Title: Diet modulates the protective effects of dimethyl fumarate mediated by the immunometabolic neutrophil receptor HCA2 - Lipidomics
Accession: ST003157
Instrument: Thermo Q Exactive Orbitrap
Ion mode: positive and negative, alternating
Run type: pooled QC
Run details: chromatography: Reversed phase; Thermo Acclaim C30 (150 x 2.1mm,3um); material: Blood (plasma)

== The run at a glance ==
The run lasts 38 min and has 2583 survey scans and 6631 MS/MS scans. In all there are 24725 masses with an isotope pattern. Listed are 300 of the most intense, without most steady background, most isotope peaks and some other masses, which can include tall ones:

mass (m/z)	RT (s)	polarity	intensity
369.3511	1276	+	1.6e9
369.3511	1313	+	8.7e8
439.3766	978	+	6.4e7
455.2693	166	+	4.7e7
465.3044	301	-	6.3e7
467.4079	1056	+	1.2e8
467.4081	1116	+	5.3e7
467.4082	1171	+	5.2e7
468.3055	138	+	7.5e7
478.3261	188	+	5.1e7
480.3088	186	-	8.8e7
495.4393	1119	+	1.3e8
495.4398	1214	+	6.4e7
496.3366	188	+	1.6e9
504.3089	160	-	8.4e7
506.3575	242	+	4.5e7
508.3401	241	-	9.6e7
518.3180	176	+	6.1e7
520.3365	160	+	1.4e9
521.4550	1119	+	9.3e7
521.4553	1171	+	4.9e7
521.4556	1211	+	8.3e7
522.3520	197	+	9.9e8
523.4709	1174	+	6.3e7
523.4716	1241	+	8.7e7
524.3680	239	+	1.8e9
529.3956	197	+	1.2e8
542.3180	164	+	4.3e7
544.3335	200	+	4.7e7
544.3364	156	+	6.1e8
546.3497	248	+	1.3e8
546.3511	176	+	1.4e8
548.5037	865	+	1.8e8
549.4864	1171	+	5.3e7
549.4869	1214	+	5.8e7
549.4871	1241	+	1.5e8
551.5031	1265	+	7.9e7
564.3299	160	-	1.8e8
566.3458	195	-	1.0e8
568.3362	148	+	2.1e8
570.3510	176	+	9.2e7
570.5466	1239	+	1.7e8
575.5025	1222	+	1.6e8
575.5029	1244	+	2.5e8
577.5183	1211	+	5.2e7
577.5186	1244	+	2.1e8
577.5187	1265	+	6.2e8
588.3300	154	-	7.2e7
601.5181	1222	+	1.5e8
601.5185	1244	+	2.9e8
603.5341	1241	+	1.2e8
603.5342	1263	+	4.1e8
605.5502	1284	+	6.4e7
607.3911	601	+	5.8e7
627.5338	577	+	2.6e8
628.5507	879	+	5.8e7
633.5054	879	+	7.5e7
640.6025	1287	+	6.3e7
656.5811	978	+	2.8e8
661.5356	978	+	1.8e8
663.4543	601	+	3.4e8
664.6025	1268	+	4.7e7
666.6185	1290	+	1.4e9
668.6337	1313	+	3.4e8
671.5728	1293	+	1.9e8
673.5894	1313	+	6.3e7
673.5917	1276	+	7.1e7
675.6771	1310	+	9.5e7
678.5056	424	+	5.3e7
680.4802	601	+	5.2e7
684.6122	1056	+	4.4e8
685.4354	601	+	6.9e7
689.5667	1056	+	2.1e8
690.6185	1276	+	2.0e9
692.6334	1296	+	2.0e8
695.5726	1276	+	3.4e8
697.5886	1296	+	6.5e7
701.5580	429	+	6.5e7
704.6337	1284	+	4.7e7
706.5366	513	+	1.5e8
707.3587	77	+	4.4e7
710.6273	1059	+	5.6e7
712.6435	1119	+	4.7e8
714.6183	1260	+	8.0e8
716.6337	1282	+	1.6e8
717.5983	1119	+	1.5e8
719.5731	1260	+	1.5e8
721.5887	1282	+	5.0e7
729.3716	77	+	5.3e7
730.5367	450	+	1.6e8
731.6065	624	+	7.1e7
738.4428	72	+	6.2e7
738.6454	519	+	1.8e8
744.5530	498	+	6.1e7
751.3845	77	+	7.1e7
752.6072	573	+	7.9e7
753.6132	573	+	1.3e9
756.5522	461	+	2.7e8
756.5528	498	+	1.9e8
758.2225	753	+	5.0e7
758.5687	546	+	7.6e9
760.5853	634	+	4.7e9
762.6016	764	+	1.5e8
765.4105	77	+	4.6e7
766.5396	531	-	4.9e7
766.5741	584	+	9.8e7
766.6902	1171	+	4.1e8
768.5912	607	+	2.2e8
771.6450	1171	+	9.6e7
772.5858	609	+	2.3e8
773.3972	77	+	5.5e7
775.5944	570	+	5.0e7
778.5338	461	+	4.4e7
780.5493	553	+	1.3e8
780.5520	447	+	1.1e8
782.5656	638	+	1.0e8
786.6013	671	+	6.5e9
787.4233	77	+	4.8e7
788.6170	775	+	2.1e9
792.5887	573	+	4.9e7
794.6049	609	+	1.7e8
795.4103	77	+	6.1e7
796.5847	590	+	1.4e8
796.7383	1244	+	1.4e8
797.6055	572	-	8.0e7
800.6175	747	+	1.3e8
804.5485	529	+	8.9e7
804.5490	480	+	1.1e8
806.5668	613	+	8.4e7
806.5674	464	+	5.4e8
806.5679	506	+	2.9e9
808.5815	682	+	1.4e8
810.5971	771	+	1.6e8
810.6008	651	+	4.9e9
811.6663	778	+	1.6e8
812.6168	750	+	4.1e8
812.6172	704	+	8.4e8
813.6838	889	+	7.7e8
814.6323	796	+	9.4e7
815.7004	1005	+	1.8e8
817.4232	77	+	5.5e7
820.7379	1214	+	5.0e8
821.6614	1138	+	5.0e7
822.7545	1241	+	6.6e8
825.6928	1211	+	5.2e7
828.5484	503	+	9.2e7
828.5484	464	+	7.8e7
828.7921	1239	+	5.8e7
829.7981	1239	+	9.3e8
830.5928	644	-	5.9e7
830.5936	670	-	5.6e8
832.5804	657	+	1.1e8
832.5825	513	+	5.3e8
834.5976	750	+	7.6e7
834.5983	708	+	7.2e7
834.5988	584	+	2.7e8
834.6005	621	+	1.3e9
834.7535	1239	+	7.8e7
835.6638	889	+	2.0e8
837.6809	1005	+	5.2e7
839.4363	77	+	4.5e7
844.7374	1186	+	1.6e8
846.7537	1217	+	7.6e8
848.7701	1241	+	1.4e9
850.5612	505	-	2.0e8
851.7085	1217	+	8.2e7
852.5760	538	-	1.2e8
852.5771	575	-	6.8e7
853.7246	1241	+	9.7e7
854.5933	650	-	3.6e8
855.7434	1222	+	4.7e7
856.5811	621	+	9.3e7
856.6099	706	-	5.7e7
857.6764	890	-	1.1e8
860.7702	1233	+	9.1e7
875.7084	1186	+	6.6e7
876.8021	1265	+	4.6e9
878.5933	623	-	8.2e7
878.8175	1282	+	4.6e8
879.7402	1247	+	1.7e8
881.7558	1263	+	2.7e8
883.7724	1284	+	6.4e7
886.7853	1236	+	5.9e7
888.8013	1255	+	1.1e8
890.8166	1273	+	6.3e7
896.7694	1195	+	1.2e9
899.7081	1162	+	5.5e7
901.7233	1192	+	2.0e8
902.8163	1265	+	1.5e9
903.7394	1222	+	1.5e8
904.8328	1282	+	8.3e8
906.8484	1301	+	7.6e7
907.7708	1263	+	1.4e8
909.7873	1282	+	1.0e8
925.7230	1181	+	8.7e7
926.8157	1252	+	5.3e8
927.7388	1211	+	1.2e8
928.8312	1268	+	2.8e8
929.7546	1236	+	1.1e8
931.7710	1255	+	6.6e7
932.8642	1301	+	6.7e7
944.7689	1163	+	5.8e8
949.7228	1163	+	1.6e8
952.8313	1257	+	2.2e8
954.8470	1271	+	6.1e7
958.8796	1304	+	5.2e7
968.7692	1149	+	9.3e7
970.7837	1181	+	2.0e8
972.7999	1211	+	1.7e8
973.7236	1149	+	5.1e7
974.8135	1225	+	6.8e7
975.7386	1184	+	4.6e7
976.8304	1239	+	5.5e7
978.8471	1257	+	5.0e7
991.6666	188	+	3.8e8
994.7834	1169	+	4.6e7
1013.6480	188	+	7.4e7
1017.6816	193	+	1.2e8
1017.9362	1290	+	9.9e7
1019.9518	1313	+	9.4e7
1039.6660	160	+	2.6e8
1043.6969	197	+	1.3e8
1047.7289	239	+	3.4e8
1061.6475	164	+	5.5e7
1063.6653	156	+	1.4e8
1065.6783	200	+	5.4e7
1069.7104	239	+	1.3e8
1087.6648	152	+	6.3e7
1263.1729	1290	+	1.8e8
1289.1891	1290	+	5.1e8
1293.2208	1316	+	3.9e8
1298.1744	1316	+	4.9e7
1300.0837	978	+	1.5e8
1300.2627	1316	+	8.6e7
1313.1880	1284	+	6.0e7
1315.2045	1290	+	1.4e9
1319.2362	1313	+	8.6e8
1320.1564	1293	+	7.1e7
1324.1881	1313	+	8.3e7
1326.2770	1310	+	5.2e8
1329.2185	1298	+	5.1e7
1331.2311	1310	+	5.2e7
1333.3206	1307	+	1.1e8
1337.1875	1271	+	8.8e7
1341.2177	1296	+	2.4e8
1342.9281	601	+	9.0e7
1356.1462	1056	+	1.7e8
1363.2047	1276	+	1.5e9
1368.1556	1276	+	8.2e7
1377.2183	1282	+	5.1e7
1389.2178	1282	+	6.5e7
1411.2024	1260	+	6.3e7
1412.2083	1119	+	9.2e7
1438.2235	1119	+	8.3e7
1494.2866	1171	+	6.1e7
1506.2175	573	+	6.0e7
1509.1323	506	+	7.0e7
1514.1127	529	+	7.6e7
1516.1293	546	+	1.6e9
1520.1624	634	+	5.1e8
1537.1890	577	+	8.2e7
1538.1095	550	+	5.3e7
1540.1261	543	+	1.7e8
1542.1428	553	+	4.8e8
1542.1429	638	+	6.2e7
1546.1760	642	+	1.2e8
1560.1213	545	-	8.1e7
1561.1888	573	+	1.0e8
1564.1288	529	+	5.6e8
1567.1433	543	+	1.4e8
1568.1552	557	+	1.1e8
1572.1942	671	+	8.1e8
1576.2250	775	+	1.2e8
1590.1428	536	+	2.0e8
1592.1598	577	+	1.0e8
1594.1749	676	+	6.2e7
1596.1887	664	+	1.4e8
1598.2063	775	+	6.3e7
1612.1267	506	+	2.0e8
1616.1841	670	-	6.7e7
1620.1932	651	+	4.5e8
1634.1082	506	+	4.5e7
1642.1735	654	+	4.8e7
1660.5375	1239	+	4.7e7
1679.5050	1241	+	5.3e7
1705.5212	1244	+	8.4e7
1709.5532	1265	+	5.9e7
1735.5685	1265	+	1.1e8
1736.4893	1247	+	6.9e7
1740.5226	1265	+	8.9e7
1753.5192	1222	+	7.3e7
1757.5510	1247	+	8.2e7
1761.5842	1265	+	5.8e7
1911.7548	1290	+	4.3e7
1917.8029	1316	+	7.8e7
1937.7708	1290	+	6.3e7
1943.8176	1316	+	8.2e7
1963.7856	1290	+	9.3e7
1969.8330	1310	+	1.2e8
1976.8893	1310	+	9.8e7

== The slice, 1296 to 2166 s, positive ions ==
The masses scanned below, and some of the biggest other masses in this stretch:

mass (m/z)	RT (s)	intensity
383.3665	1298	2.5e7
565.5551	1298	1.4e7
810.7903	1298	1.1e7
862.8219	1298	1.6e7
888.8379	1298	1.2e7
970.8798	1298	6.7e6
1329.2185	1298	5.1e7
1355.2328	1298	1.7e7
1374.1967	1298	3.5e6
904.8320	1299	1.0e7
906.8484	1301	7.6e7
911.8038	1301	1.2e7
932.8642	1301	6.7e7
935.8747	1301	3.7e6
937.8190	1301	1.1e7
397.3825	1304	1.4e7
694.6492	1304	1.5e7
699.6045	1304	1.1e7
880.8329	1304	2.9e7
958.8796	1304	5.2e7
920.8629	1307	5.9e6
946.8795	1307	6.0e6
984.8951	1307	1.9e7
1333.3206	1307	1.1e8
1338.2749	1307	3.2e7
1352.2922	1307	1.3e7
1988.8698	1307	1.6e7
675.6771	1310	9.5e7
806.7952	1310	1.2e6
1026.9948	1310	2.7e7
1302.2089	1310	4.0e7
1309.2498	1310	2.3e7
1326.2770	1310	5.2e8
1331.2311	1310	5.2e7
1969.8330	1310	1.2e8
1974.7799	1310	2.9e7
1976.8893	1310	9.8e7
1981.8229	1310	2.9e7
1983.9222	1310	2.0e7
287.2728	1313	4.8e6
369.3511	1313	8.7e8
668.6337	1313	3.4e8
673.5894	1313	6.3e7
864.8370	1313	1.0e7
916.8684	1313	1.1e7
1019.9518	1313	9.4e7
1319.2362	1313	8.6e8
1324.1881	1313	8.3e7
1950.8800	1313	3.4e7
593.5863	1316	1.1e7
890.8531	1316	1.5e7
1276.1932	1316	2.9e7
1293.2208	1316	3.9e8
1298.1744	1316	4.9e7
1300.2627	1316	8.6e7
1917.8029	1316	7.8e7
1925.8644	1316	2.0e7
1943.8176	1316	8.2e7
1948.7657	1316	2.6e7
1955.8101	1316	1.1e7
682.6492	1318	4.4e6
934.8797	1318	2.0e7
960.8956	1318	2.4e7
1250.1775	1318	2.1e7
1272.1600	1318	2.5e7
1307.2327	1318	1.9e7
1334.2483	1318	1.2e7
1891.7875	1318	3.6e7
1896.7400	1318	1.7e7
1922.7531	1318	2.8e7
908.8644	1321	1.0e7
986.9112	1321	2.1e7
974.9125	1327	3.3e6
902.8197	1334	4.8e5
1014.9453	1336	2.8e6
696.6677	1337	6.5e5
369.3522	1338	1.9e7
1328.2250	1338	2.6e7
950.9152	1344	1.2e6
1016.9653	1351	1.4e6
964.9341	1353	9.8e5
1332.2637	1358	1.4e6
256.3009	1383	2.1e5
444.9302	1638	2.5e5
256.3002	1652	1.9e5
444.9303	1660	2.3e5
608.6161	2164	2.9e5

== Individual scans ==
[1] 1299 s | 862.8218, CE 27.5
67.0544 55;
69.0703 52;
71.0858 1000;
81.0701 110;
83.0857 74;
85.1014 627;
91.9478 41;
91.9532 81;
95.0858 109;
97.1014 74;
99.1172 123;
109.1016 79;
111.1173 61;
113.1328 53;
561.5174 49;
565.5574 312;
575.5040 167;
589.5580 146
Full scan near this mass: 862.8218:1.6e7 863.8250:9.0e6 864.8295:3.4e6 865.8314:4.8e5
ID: Ion formula probably C55H108NO5+.
Assigned peaks: 589.5580: C39H73O3+; 565.5574: C37H73O3+; 113.1328: C8H17+; 111.1173: C8H15+; 109.1016: C8H13+; 99.1172: C7H15+; 97.1014: C7H13+; 95.0858: C7H11+; 85.1014: C6H13+; 83.0857: C6H11+; 81.0701: C6H9+; 71.0858: C5H11+; 69.0703: C5H9+; 67.0544: C5H7+

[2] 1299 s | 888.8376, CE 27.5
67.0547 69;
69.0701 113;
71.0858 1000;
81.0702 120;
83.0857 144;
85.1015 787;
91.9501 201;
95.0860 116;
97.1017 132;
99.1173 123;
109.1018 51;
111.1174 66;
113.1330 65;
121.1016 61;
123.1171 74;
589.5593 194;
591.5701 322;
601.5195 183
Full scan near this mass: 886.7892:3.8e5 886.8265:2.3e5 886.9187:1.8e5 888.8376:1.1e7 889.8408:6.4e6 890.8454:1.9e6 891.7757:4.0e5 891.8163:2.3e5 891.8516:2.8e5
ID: Ion formula probably C57H110NO5+.
Assigned peaks: 591.5701: C39H75O3+; 589.5593: C39H73O3+; 123.1171: C9H15+; 121.1016: C9H13+; 113.1330: C8H17+; 111.1174: C8H15+; 109.1018: C8H13+; 99.1173: C7H15+; 97.1017: C7H13+; 95.0860: C7H11+; 85.1015: C6H13+; 83.0857: C6H11+; 81.0702: C6H9+; 71.0858: C5H11+; 69.0701: C5H9+; 67.0547: C5H7+

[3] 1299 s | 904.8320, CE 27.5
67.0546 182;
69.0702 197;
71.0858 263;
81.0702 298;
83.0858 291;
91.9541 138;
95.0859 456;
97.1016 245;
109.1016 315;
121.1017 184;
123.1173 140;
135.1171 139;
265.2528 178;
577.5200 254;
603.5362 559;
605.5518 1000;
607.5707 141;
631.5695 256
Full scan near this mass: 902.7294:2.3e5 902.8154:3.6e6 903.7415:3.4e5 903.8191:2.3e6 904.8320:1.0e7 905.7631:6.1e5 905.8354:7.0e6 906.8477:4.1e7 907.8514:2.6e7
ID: triacylglycerol; TG 54:2; C57H106O6; [M+NH4]+.
Assigned peaks: 631.5695: C41H75O4+; 607.5707: C39H75O4+; 605.5518: C39H73O4+; 603.5362: C39H71O4+; 577.5200: C37H69O4+; 265.2528: C18H33O+; 135.1171: C10H15+; 123.1173: C9H15+; 121.1017: C9H13+; 109.1016: C8H13+; 97.1016: C7H13+; 95.0859: C7H11+; 83.0858: C6H11+; 81.0702: C6H9+; 71.0858: C5H11+; 69.0702: C5H9+; 67.0546: C5H7+

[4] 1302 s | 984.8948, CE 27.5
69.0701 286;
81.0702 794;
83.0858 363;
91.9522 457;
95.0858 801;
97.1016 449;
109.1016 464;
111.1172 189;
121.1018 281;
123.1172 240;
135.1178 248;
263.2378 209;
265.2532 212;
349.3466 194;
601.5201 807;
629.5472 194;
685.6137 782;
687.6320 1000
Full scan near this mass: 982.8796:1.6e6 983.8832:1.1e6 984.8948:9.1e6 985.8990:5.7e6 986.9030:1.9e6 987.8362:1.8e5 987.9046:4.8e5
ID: Level 3: TG 60:4 | C63H114O6 | [M+NH4]+.
Assigned peaks: 687.6320: C45H83O4+; 685.6137: C45H81O4+; 601.5201: C39H69O4+; 349.3466: C24H45O+; 265.2532: C18H33O+; 263.2378: C18H31O+; 135.1178: C10H15+; 123.1172: C9H15+; 121.1018: C9H13+; 111.1172: C8H15+; 109.1016: C8H13+; 97.1016: C7H13+; 95.0858: C7H11+; 83.0858: C6H11+; 81.0702: C6H9+; 69.0701: C5H9+

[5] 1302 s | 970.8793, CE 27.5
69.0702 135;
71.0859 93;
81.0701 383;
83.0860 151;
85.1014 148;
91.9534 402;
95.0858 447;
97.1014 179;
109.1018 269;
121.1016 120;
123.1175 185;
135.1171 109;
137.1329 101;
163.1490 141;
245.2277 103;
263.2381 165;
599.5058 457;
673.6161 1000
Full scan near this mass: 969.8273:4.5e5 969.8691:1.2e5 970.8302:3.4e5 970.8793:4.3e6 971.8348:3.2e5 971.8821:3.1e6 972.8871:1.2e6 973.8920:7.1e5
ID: [M+NH4]+ of TG 59:4, C62H112O6 (rule-based lipid annotation).
Assigned peaks: 673.6161: C44H81O4+; 599.5058: C39H67O4+; 263.2381: C18H31O+; 245.2277: C18H29+; 163.1490: C12H19+; 137.1329: C10H17+; 135.1171: C10H15+; 123.1175: C9H15+; 121.1016: C9H13+; 109.1018: C8H13+; 97.1014: C7H13+; 95.0858: C7H11+; 85.1014: C6H13+; 83.0860: C6H11+; 81.0701: C6H9+; 71.0859: C5H11+; 69.0702: C5H9+

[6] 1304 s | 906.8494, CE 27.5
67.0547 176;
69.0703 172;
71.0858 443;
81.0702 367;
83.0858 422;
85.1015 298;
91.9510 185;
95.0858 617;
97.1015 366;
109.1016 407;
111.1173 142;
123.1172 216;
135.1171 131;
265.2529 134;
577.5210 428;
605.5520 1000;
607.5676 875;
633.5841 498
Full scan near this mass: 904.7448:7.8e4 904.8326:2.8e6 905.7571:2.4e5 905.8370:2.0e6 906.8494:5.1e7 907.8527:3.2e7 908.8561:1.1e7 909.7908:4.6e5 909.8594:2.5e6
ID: [M+NH4]+ of TG 54:1, C57H108O6 (rule-based lipid annotation).
Assigned peaks: 633.5841: C41H77O4+; 607.5676: C39H75O4+; 605.5520: C39H73O4+; 577.5210: C37H69O4+; 265.2529: C18H33O+; 135.1171: C10H15+; 123.1172: C9H15+; 111.1173: C8H15+; 109.1016: C8H13+; 97.1015: C7H13+; 95.0858: C7H11+; 85.1015: C6H13+; 83.0858: C6H11+; 81.0702: C6H9+; 71.0858: C5H11+; 69.0703: C5H9+; 67.0547: C5H7+

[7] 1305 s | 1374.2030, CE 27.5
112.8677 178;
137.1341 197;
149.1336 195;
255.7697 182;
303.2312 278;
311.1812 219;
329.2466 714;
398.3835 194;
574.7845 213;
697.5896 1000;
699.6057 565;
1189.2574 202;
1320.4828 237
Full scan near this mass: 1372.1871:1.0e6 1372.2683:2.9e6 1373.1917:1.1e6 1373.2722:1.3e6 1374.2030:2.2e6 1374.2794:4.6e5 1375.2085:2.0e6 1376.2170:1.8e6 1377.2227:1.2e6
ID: Small ions: 149.1336 C11H17+, 137.1341 C10H17+. No confident formula. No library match.

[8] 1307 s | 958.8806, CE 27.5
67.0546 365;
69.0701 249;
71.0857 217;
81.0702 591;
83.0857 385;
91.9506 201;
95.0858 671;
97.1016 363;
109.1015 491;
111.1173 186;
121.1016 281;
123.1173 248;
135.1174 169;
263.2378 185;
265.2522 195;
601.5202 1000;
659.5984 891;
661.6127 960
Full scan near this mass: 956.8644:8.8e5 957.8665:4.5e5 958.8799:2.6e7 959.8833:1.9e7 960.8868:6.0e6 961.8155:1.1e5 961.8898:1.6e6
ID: triacylglycerol; TG 58:3; C61H112O6; [M+NH4]+.
Assigned peaks: 661.6127: C43H81O4+; 659.5984: C43H79O4+; 601.5202: C39H69O4+; 265.2522: C18H33O+; 263.2378: C18H31O+; 135.1174: C10H15+; 123.1173: C9H15+; 121.1016: C9H13+; 111.1173: C8H15+; 109.1015: C8H13+; 97.1016: C7H13+; 95.0858: C7H11+; 83.0857: C6H11+; 81.0702: C6H9+; 71.0857: C5H11+; 69.0701: C5H9+; 67.0546: C5H7+

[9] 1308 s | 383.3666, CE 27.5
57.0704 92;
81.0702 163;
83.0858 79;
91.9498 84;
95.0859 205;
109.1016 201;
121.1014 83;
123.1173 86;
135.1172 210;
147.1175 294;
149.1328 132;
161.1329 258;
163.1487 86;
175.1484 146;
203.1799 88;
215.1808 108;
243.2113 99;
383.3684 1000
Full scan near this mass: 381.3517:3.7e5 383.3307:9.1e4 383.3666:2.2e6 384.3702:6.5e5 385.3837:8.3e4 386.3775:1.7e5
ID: Ion formula C28H47+; adduct and structure open. Estimated probability 1.00. Class: Steroids and steroid derivatives.
Assigned peaks: 383.3684: C28H47+ precursor; 243.2113: C18H27+; 215.1808: C16H23+; 203.1799: C15H23+; 175.1484: C13H19+; 163.1487: C12H19+; 161.1329: C12H17+; 149.1328: C11H17+; 147.1175: C11H15+; 135.1172: C10H15+; 123.1173: C9H15+; 121.1014: C9H13+; 109.1016: C8H13+; 95.0859: C7H11+; 83.0858: C6H11+; 81.0702: C6H9+; 57.0704: C4H9+
Chance of each structure: 26% Campesterol, CC(C)C(C)CCC(C)C1CCC2C3CC=C4CC(O)CCC4(C)C3CCC12C as [M+H-H2O]+; 4% 6alpha-hydroxycampestanol, CC(C)C(C)CCC(C)C1CCC2C3CC(O)C4CC(O)CCC4(C)C3CCC12C as [M+H-2H2O]+; 70% not listed

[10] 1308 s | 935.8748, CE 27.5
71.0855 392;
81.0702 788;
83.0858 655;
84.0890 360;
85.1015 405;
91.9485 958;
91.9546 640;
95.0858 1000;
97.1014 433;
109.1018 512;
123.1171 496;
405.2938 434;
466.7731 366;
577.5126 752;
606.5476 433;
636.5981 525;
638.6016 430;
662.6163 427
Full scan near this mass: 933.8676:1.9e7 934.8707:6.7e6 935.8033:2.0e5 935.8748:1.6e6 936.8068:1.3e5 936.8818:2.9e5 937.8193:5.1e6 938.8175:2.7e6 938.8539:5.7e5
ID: Ion formula C58H115N2O6+; adduct and structure open. This ion alone may not settle the call. Estimated probability 0.98.
Assigned peaks: 636.5981: C40H78NO4+; 606.5476: C38H72NO4+; 577.5126: C32H69N2O6+; 123.1171: C9H15+; 109.1018: C8H13+; 97.1014: C7H13+; 95.0858: C7H11+; 85.1015: C6H13+; 83.0858: C6H11+; 81.0702: C6H9+; 71.0855: C5H11+

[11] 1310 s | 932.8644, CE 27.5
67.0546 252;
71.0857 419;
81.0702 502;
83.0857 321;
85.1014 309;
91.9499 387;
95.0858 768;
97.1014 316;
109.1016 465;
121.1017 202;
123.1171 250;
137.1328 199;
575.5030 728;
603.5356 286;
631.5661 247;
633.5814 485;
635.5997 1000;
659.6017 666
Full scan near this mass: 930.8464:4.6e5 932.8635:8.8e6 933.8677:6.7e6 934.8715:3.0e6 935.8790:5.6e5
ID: Level 3: TG 56:2 | C59H110O6 | [M+NH4]+.
Assigned peaks: 659.6017: C43H79O4+; 635.5997: C41H79O4+; 633.5814: C41H77O4+; 631.5661: C41H75O4+; 603.5356: C39H71O4+; 575.5030: C37H67O4+; 137.1328: C10H17+; 123.1171: C9H15+; 121.1017: C9H13+; 109.1016: C8H13+; 97.1014: C7H13+; 95.0858: C7H11+; 85.1014: C6H13+; 83.0857: C6H11+; 81.0702: C6H9+; 71.0857: C5H11+; 67.0546: C5H7+

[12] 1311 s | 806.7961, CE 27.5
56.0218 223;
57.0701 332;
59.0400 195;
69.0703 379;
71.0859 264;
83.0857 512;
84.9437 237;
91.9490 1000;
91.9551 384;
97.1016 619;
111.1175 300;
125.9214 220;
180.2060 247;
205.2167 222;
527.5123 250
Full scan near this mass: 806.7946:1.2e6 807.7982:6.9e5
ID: Small ions: 111.1175 C8H15+, 97.1016 C7H13+, 83.0857 C6H11+, 71.0859 C5H11+, 69.0703 C5H9+, 57.0701 C4H9+. No confident formula. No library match.

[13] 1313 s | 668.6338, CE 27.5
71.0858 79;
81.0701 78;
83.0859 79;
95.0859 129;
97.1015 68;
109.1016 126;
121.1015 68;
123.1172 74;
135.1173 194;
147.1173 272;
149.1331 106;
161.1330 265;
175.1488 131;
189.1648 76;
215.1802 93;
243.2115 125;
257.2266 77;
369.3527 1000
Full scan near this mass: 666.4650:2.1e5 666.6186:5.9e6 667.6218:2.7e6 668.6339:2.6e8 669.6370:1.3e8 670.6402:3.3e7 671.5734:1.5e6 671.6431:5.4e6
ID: [M+NH4]+ of CE 18:1, C45H78O2 (rule-based lipid annotation). The chain is known only by its carbons and double bonds.
Assigned peaks: 369.3527: C27H45+; 257.2266: C19H29+; 243.2115: C18H27+; 215.1802: C16H23+; 189.1648: C14H21+; 175.1488: C13H19+; 161.1330: C12H17+; 149.1331: C11H17+; 147.1173: C11H15+; 135.1173: C10H15+; 123.1172: C9H15+; 121.1015: C9H13+; 109.1016: C8H13+; 97.1015: C7H13+; 95.0859: C7H11+; 83.0859: C6H11+; 81.0701: C6H9+; 71.0858: C5H11+

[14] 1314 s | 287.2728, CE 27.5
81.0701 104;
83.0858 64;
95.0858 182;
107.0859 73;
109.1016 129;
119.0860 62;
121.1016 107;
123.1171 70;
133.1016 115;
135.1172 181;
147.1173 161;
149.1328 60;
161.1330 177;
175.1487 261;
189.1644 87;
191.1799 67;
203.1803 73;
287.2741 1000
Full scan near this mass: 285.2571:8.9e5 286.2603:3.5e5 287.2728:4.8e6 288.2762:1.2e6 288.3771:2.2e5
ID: Ion formula C21H35+; adduct and structure open. Estimated probability 0.99.
Assigned peaks: 287.2741: C21H35+ precursor; 203.1803: C15H23+ loss of C6H12; 191.1799: C14H23+ loss of C7H12; 189.1644: C14H21+ loss of C7H14; 175.1487: C13H19+; 161.1330: C12H17+; 149.1328: C11H17+; 147.1173: C11H15+; 135.1172: C10H15+; 133.1016: C10H13+; 123.1171: C9H15+; 121.1016: C9H13+; 119.0860: C9H11+; 109.1016: C8H13+; 107.0859: C8H11+; 95.0858: C7H11+; 83.0858: C6H11+; 81.0701: C6H9+

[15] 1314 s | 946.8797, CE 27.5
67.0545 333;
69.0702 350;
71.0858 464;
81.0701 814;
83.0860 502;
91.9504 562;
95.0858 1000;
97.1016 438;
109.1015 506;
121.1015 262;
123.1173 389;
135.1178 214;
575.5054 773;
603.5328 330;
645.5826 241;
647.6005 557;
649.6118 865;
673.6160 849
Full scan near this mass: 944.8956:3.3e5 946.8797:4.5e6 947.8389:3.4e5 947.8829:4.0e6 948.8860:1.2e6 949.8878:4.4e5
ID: Lipid: TG 57:2 (C60H112O6, [M+NH4]+).
Assigned peaks: 673.6160: C44H81O4+; 649.6118: C42H81O4+; 647.6005: C42H79O4+; 645.5826: C42H77O4+; 603.5328: C39H71O4+; 575.5054: C37H67O4+; 135.1178: C10H15+; 123.1173: C9H15+; 121.1015: C9H13+; 109.1015: C8H13+; 97.1016: C7H13+; 95.0858: C7H11+; 83.0860: C6H11+; 81.0701: C6H9+; 71.0858: C5H11+; 69.0702: C5H9+; 67.0545: C5H7+

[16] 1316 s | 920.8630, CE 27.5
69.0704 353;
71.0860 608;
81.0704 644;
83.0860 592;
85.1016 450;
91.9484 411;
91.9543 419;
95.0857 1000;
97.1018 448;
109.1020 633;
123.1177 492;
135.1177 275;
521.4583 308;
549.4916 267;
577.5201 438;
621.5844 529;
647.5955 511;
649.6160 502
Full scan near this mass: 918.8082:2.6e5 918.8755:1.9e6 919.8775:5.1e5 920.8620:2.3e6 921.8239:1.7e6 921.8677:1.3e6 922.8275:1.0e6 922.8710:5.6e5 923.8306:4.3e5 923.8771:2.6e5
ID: Level 3: TG 55:1 | C58H110O6 | [M+NH4]+. Only the total of carbons and double bonds is known.
Assigned peaks: 649.6160: C42H81O4+; 647.5955: C42H79O4+; 621.5844: C40H77O4+; 577.5201: C37H69O4+; 549.4916: C35H65O4+; 521.4583: C33H61O4+; 135.1177: C10H15+; 123.1177: C9H15+; 109.1020: C8H13+; 97.1018: C7H13+; 95.0857: C7H11+; 85.1016: C6H13+; 83.0860: C6H11+; 81.0704: C6H9+; 71.0860: C5H11+; 69.0704: C5H9+

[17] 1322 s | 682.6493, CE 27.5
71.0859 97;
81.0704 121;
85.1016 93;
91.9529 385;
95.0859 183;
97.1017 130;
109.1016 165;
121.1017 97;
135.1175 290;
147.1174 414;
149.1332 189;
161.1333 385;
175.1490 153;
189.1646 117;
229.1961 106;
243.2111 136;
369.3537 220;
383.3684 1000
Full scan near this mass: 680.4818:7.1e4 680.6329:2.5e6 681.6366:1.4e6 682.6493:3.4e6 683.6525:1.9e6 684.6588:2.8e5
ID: SE 28:1/18:1, CCCCCCCCC=CCCCCCCCC(=O)OC1CCC2(C)C(=CCC3C2CCC2(C)C(C(C)CCC(C)C(C)C)CCC32)C1 or a close isomer (C46H80O2, [M+NH4]+). Estimated probability 0.91. Class: Steroids and steroid derivatives.
Assigned peaks: 383.3684: C28H47+; 369.3537: C27H45+; 243.2111: C18H27+; 229.1961: C17H25+; 189.1646: C14H21+; 175.1490: C13H19+; 161.1333: C12H17+; 149.1332: C11H17+; 147.1174: C11H15+; 135.1175: C10H15+; 121.1017: C9H13+; 109.1016: C8H13+; 97.1017: C7H13+; 95.0859: C7H11+; 85.1016: C6H13+; 81.0704: C6H9+; 71.0859: C5H11+
Chance of each structure for C46H80O2 [M+NH4]+: 12% SE 28:1/18:1, CCCCCCCCC=CCCCCCCCC(=O)OC1CCC2(C)C(=CCC3C2CCC2(C)C(C(C)CCC(C)C(C)C)CCC32)C1; 4% CCCCCCCCCC=CCCCCCC(=O)OC1CCC2(C)C(=CCC3C2CCC2(C)C(C(C)CCC(CC)C(C)C)CCC32)C1; 84% not listed

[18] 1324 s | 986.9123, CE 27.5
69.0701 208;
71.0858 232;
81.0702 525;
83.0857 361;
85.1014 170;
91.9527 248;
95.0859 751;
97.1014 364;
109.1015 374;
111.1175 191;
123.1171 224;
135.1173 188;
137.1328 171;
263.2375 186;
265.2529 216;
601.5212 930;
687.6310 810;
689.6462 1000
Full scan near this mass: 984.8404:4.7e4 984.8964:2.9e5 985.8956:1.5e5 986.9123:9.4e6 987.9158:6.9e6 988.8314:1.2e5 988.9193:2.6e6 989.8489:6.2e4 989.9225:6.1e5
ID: Level 3: TG 60:3 | C63H116O6 | [M+NH4]+.
Assigned peaks: 689.6462: C45H85O4+; 687.6310: C45H83O4+; 601.5212: C39H69O4+; 265.2529: C18H33O+; 263.2375: C18H31O+; 137.1328: C10H17+; 135.1173: C10H15+; 123.1171: C9H15+; 111.1175: C8H15+; 109.1015: C8H13+; 97.1014: C7H13+; 95.0859: C7H11+; 85.1014: C6H13+; 83.0857: C6H11+; 81.0702: C6H9+; 71.0858: C5H11+; 69.0701: C5H9+

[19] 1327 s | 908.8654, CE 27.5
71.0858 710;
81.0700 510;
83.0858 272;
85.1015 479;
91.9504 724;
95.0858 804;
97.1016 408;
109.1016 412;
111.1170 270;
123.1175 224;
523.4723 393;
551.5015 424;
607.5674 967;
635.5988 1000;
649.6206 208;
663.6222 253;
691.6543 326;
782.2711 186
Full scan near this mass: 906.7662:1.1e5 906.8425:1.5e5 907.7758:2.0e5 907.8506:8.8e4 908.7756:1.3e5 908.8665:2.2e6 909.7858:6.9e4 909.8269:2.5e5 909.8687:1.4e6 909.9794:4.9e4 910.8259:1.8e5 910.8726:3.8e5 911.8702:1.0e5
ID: Ion formula C57H114NO6+; adduct and structure open. Estimated probability 1.00.
Assigned peaks: 635.5988: C41H79O4+; 607.5674: C39H75O4+; 551.5015: C35H67O4+; 523.4723: C33H63O4+; 123.1175: C9H15+; 111.1170: C8H15+; 109.1016: C8H13+; 97.1016: C7H13+; 95.0858: C7H11+; 85.1015: C6H13+; 83.0858: C6H11+; 81.0700: C6H9+; 71.0858: C5H11+

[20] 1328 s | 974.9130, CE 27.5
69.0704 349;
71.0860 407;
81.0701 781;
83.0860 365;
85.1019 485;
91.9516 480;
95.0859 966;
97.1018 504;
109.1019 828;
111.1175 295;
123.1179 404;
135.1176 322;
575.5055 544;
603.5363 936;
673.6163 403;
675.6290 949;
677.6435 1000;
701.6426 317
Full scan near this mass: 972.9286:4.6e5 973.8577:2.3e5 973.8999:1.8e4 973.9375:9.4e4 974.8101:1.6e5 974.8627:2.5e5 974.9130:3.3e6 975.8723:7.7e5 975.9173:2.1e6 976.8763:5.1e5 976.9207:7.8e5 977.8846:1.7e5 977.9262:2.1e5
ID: Lipid: TG 59:2 (C62H116O6, [M+NH4]+).
Assigned peaks: 701.6426: C46H85O4+; 677.6435: C44H85O4+; 675.6290: C44H83O4+; 673.6163: C44H81O4+; 603.5363: C39H71O4+; 575.5055: C37H67O4+; 135.1176: C10H15+; 123.1179: C9H15+; 111.1175: C8H15+; 109.1019: C8H13+; 97.1018: C7H13+; 95.0859: C7H11+; 85.1019: C6H13+; 83.0860: C6H11+; 81.0701: C6H9+; 71.0860: C5H11+; 69.0704: C5H9+

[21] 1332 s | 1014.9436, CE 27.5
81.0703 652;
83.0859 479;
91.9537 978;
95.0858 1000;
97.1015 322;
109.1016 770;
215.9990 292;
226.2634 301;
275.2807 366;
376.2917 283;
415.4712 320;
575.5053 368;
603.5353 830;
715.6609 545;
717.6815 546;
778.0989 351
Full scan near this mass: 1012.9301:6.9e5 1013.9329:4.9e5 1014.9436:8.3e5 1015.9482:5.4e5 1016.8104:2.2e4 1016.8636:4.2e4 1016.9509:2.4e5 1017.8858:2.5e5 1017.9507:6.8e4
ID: Level 3: TG 62:3 | C65H120O6 | [M+NH4]+.
Assigned peaks: 717.6815: C47H89O4+; 715.6609: C47H87O4+; 603.5353: C39H71O4+; 575.5053: C37H67O4+; 109.1016: C8H13+; 97.1015: C7H13+; 95.0858: C7H11+; 83.0859: C6H11+; 81.0703: C6H9+

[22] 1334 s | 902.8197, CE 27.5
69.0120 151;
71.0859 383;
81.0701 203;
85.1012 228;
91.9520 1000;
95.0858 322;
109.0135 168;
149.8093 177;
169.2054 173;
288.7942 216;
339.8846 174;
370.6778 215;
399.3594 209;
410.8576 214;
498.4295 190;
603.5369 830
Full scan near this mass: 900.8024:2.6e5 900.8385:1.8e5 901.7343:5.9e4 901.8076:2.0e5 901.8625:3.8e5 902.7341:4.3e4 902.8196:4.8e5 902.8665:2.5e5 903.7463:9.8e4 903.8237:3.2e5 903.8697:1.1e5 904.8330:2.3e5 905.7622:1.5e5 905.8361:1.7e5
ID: Level 3: TG 54:3 | C57H104O6 | [M+NH4]+.
Assigned peaks: 603.5369: C39H71O4+; 109.0135: C2H5O5+; 95.0858: C7H11+; 85.1012: C6H13+; 81.0701: C6H9+; 71.0859: C5H11+

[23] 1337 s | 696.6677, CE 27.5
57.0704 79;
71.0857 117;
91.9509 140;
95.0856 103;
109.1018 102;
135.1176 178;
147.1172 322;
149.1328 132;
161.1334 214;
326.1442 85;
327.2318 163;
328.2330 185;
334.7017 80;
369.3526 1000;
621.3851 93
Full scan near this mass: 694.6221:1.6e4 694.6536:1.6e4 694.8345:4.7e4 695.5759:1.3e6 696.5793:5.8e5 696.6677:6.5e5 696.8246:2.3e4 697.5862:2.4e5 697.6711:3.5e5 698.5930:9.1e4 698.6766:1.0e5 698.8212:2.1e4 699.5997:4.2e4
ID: Lipid: CE 20:1 (C47H82O2, [M+NH4]+).
Assigned peaks: 369.3526: C27H45+; 327.2318: C22H31O2+; 161.1334: C12H17+; 149.1328: C11H17+; 147.1172: C11H15+; 135.1176: C10H15+; 109.1018: C8H13+; 95.0856: C7H11+; 71.0857: C5H11+; 57.0704: C4H9+

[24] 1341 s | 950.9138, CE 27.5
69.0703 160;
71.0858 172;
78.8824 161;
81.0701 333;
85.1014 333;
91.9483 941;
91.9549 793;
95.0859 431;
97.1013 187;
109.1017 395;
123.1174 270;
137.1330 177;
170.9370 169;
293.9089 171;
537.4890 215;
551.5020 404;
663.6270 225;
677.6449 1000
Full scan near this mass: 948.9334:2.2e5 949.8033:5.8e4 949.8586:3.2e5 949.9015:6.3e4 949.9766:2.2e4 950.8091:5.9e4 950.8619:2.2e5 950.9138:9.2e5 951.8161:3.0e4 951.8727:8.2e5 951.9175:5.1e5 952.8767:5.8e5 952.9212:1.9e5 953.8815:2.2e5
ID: triacylglycerol; TG 57:0; C60H116O6; [M+NH4]+.
Assigned peaks: 677.6449: C44H85O4+; 663.6270: C43H83O4+; 551.5020: C35H67O4+; 537.4890: C34H65O4+; 137.1330: C10H17+; 123.1174: C9H15+; 109.1017: C8H13+; 97.1013: C7H13+; 95.0859: C7H11+; 85.1014: C6H13+; 81.0701: C6H9+; 71.0858: C5H11+; 69.0703: C5H9+

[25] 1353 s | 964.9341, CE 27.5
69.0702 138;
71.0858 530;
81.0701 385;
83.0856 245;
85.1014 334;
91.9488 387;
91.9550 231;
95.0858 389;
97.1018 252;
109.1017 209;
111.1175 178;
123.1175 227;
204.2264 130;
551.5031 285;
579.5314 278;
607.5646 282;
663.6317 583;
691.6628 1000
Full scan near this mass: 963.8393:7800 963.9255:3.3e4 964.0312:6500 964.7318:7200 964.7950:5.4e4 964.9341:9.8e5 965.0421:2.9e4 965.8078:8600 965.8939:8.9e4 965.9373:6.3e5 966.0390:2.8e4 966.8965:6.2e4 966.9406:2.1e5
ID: Ion formula probably C61H122NO6+.
Assigned peaks: 691.6628: C45H87O4+; 663.6317: C43H83O4+; 607.5646: C39H75O4+; 551.5031: C35H67O4+; 123.1175: C9H15+; 111.1175: C8H15+; 109.1017: C8H13+; 97.1018: C7H13+; 95.0858: C7H11+; 85.1014: C6H13+; 83.0856: C6H11+; 81.0701: C6H9+; 71.0858: C5H11+; 69.0702: C5H9+

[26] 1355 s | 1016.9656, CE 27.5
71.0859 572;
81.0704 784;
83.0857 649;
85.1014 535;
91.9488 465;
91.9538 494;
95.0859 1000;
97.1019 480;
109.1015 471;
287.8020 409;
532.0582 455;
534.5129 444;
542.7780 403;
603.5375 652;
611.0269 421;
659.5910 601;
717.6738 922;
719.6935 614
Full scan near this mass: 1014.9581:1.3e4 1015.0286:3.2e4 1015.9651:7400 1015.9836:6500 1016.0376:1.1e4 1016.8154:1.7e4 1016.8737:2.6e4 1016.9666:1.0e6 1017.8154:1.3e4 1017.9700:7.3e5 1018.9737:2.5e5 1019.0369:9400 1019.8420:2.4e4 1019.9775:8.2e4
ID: Ion formula C65H126NO6+; adduct and structure open. Estimated probability 0.95. Class: Glycerolipids.
Assigned peaks: 719.6935: C47H91O4+; 717.6738: C47H89O4+; 659.5910: C42H77NO4+•; 603.5375: C39H71O4+; 109.1015: C8H13+; 97.1019: C7H13+; 95.0859: C7H11+; 85.1014: C6H13+; 83.0857: C6H11+; 81.0704: C6H9+; 71.0859: C5H11+

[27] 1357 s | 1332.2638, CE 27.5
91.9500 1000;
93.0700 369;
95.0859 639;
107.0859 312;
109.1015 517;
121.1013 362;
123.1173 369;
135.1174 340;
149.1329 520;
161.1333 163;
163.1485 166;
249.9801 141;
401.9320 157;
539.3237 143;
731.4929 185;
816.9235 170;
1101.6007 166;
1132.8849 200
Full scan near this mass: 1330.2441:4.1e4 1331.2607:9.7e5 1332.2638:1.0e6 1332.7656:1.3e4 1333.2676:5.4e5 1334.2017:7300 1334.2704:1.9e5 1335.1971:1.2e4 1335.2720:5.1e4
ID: Small ions: 163.1485 C12H19+, 161.1333 C12H17+, 149.1329 C11H17+, 135.1174 C10H15+, 123.1173 C9H15+, 121.1013 C9H13+, 109.1015 C8H13+, 107.0859 C8H11+, 95.0859 C7H11+, 93.0700 C7H9+. No confident formula. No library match.

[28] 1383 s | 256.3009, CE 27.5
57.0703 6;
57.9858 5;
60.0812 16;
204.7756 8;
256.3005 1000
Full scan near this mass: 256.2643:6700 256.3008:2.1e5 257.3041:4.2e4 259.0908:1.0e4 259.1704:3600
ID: Ion formula C17H38N+; adduct and structure open. Estimated probability 0.92. Class: Organonitrogen compounds.
Assigned peaks: 256.3005: C17H38N+ precursor; 60.0812: C3H10N+; 57.0703: C4H9+

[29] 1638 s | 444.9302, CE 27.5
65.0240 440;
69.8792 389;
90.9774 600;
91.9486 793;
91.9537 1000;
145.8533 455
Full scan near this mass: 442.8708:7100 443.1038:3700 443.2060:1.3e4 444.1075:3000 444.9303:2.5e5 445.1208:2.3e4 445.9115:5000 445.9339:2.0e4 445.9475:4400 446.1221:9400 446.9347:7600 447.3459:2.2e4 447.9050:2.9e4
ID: Reads as inorganic or metal-containing ion. Estimated probability 0.80.

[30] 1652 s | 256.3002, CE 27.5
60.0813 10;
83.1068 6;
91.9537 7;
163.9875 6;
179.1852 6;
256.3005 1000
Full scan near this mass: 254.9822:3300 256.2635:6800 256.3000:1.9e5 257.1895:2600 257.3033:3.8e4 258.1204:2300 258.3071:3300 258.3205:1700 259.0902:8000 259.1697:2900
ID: Ion formula C17H38N+; adduct and structure open.

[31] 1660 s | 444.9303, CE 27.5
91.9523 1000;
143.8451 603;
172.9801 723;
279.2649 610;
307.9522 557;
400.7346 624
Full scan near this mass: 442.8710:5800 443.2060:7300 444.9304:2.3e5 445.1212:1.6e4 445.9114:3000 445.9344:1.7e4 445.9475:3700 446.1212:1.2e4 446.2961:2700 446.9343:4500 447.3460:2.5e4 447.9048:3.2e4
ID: Reads as inorganic or metal-containing ion. Estimated probability 0.65.

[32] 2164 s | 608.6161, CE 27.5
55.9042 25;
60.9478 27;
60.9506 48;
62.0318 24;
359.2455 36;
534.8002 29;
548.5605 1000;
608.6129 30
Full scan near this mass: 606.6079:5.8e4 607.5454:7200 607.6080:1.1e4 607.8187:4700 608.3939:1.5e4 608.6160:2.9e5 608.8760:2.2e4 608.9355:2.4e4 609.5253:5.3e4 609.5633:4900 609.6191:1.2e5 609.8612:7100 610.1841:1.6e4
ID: Reads as inorganic or metal-containing ion. Estimated probability 0.65.

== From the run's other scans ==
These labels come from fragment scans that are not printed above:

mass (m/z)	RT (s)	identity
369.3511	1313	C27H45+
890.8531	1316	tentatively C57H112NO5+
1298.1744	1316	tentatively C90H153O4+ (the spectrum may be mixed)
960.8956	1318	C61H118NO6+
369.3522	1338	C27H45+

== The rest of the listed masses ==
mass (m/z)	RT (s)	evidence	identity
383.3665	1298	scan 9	C28H47+
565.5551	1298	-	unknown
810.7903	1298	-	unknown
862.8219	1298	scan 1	tentatively C55H108NO5+
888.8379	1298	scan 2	tentatively C57H110NO5+
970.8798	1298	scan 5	TG 59:4, C62H112O6 [M+NH4]+
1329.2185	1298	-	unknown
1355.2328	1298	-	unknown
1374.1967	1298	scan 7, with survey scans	probably an isotope peak of 1372.1879
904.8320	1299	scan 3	TG 54:2, C57H106O6 [M+NH4]+
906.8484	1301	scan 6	TG 54:1, C57H108O6 [M+NH4]+
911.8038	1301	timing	probably [M+Na]+ of the molecule that gives 906.8484 (TG 54:1)
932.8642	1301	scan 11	TG 56:2, C59H110O6 [M+NH4]+
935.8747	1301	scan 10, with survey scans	probably an isotope peak of 932.8642, and not the ion that its scan alone suggests
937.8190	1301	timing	probably [M+Na]+ of the molecule that gives 932.8642 (TG 56:2)
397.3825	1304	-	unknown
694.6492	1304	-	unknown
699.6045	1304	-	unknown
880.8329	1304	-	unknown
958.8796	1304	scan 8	TG 58:3, C61H112O6 [M+NH4]+
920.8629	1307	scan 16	TG 55:1, C58H110O6 [M+NH4]+
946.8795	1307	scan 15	TG 57:2, C60H112O6 [M+NH4]+
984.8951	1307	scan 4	TG 60:4, C63H114O6 [M+NH4]+
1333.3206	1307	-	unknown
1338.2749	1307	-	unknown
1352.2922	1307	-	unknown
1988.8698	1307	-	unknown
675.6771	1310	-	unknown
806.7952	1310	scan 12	unknown
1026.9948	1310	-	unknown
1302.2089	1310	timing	probably [2M+H]+ of the molecule that gives 668.6337 (CE 18:1)
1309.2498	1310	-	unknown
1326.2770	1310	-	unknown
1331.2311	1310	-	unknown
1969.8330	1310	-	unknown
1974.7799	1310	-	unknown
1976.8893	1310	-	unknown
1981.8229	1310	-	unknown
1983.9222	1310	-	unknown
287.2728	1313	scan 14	C21H35+
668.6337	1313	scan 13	CE 18:1, C45H78O2 [M+NH4]+
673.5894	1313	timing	probably [M+Na]+ of the molecule that gives 668.6337 (CE 18:1)
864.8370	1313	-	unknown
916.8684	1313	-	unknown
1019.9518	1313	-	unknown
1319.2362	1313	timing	probably [2M+NH4]+ of the molecule that gives 668.6337 (CE 18:1)
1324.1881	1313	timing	probably [2M+Na]+ of the molecule that gives 668.6337 (CE 18:1)
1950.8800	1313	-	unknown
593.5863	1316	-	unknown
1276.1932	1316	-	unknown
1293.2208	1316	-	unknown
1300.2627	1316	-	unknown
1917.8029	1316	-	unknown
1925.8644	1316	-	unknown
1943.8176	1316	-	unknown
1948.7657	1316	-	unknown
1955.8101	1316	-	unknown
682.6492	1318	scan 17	SE 28:1/18:1 or an isomer, C46H80O2 [M+NH4]+
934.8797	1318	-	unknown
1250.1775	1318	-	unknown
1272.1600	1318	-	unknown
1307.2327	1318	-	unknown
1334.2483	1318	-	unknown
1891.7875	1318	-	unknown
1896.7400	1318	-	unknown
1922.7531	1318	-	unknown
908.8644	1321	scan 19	C57H114NO6+
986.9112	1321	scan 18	TG 60:3, C63H116O6 [M+NH4]+
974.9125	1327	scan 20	TG 59:2, C62H116O6 [M+NH4]+
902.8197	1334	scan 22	TG 54:3, C57H104O6 [M+NH4]+
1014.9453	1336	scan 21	TG 62:3, C65H120O6 [M+NH4]+
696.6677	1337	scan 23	CE 20:1, C47H82O2 [M+NH4]+
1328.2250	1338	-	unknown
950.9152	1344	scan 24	TG 57:0, C60H116O6 [M+NH4]+
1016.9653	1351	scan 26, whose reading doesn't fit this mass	unknown
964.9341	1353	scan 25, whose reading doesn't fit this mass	unknown
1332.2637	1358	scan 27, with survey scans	probably an isotope peak of 1331.2605
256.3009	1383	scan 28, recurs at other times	C17H38N+ (perhaps background, or a peak's tail)
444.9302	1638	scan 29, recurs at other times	probably an inorganic or metal-containing ion (perhaps background, or a peak's tail)
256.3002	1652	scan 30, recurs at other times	probably C17H38N+ (perhaps background, or a peak's tail)
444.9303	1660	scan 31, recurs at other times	probably an inorganic or metal-containing ion (perhaps background, or a peak's tail)
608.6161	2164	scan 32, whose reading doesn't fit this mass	unknown

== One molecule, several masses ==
- At 1301 s, 2 masses probably come from one molecule, TG 54:1 (C57H108O6): 906.8484 [M+NH4]+ and 911.8038 [M+Na]+.
- At 1301 s, 2 masses probably come from one molecule, TG 56:2 (C59H110O6): 932.8642 [M+NH4]+ and 937.8190 [M+Na]+.
- At 1313 s, 5 masses probably come from one molecule, CE 18:1 (C45H78O2): 668.6337 [M+NH4]+, 673.5894 [M+Na]+, 1302.2089 [2M+H]+, 1324.1881 [2M+Na]+ and 1319.2362 [2M+NH4]+.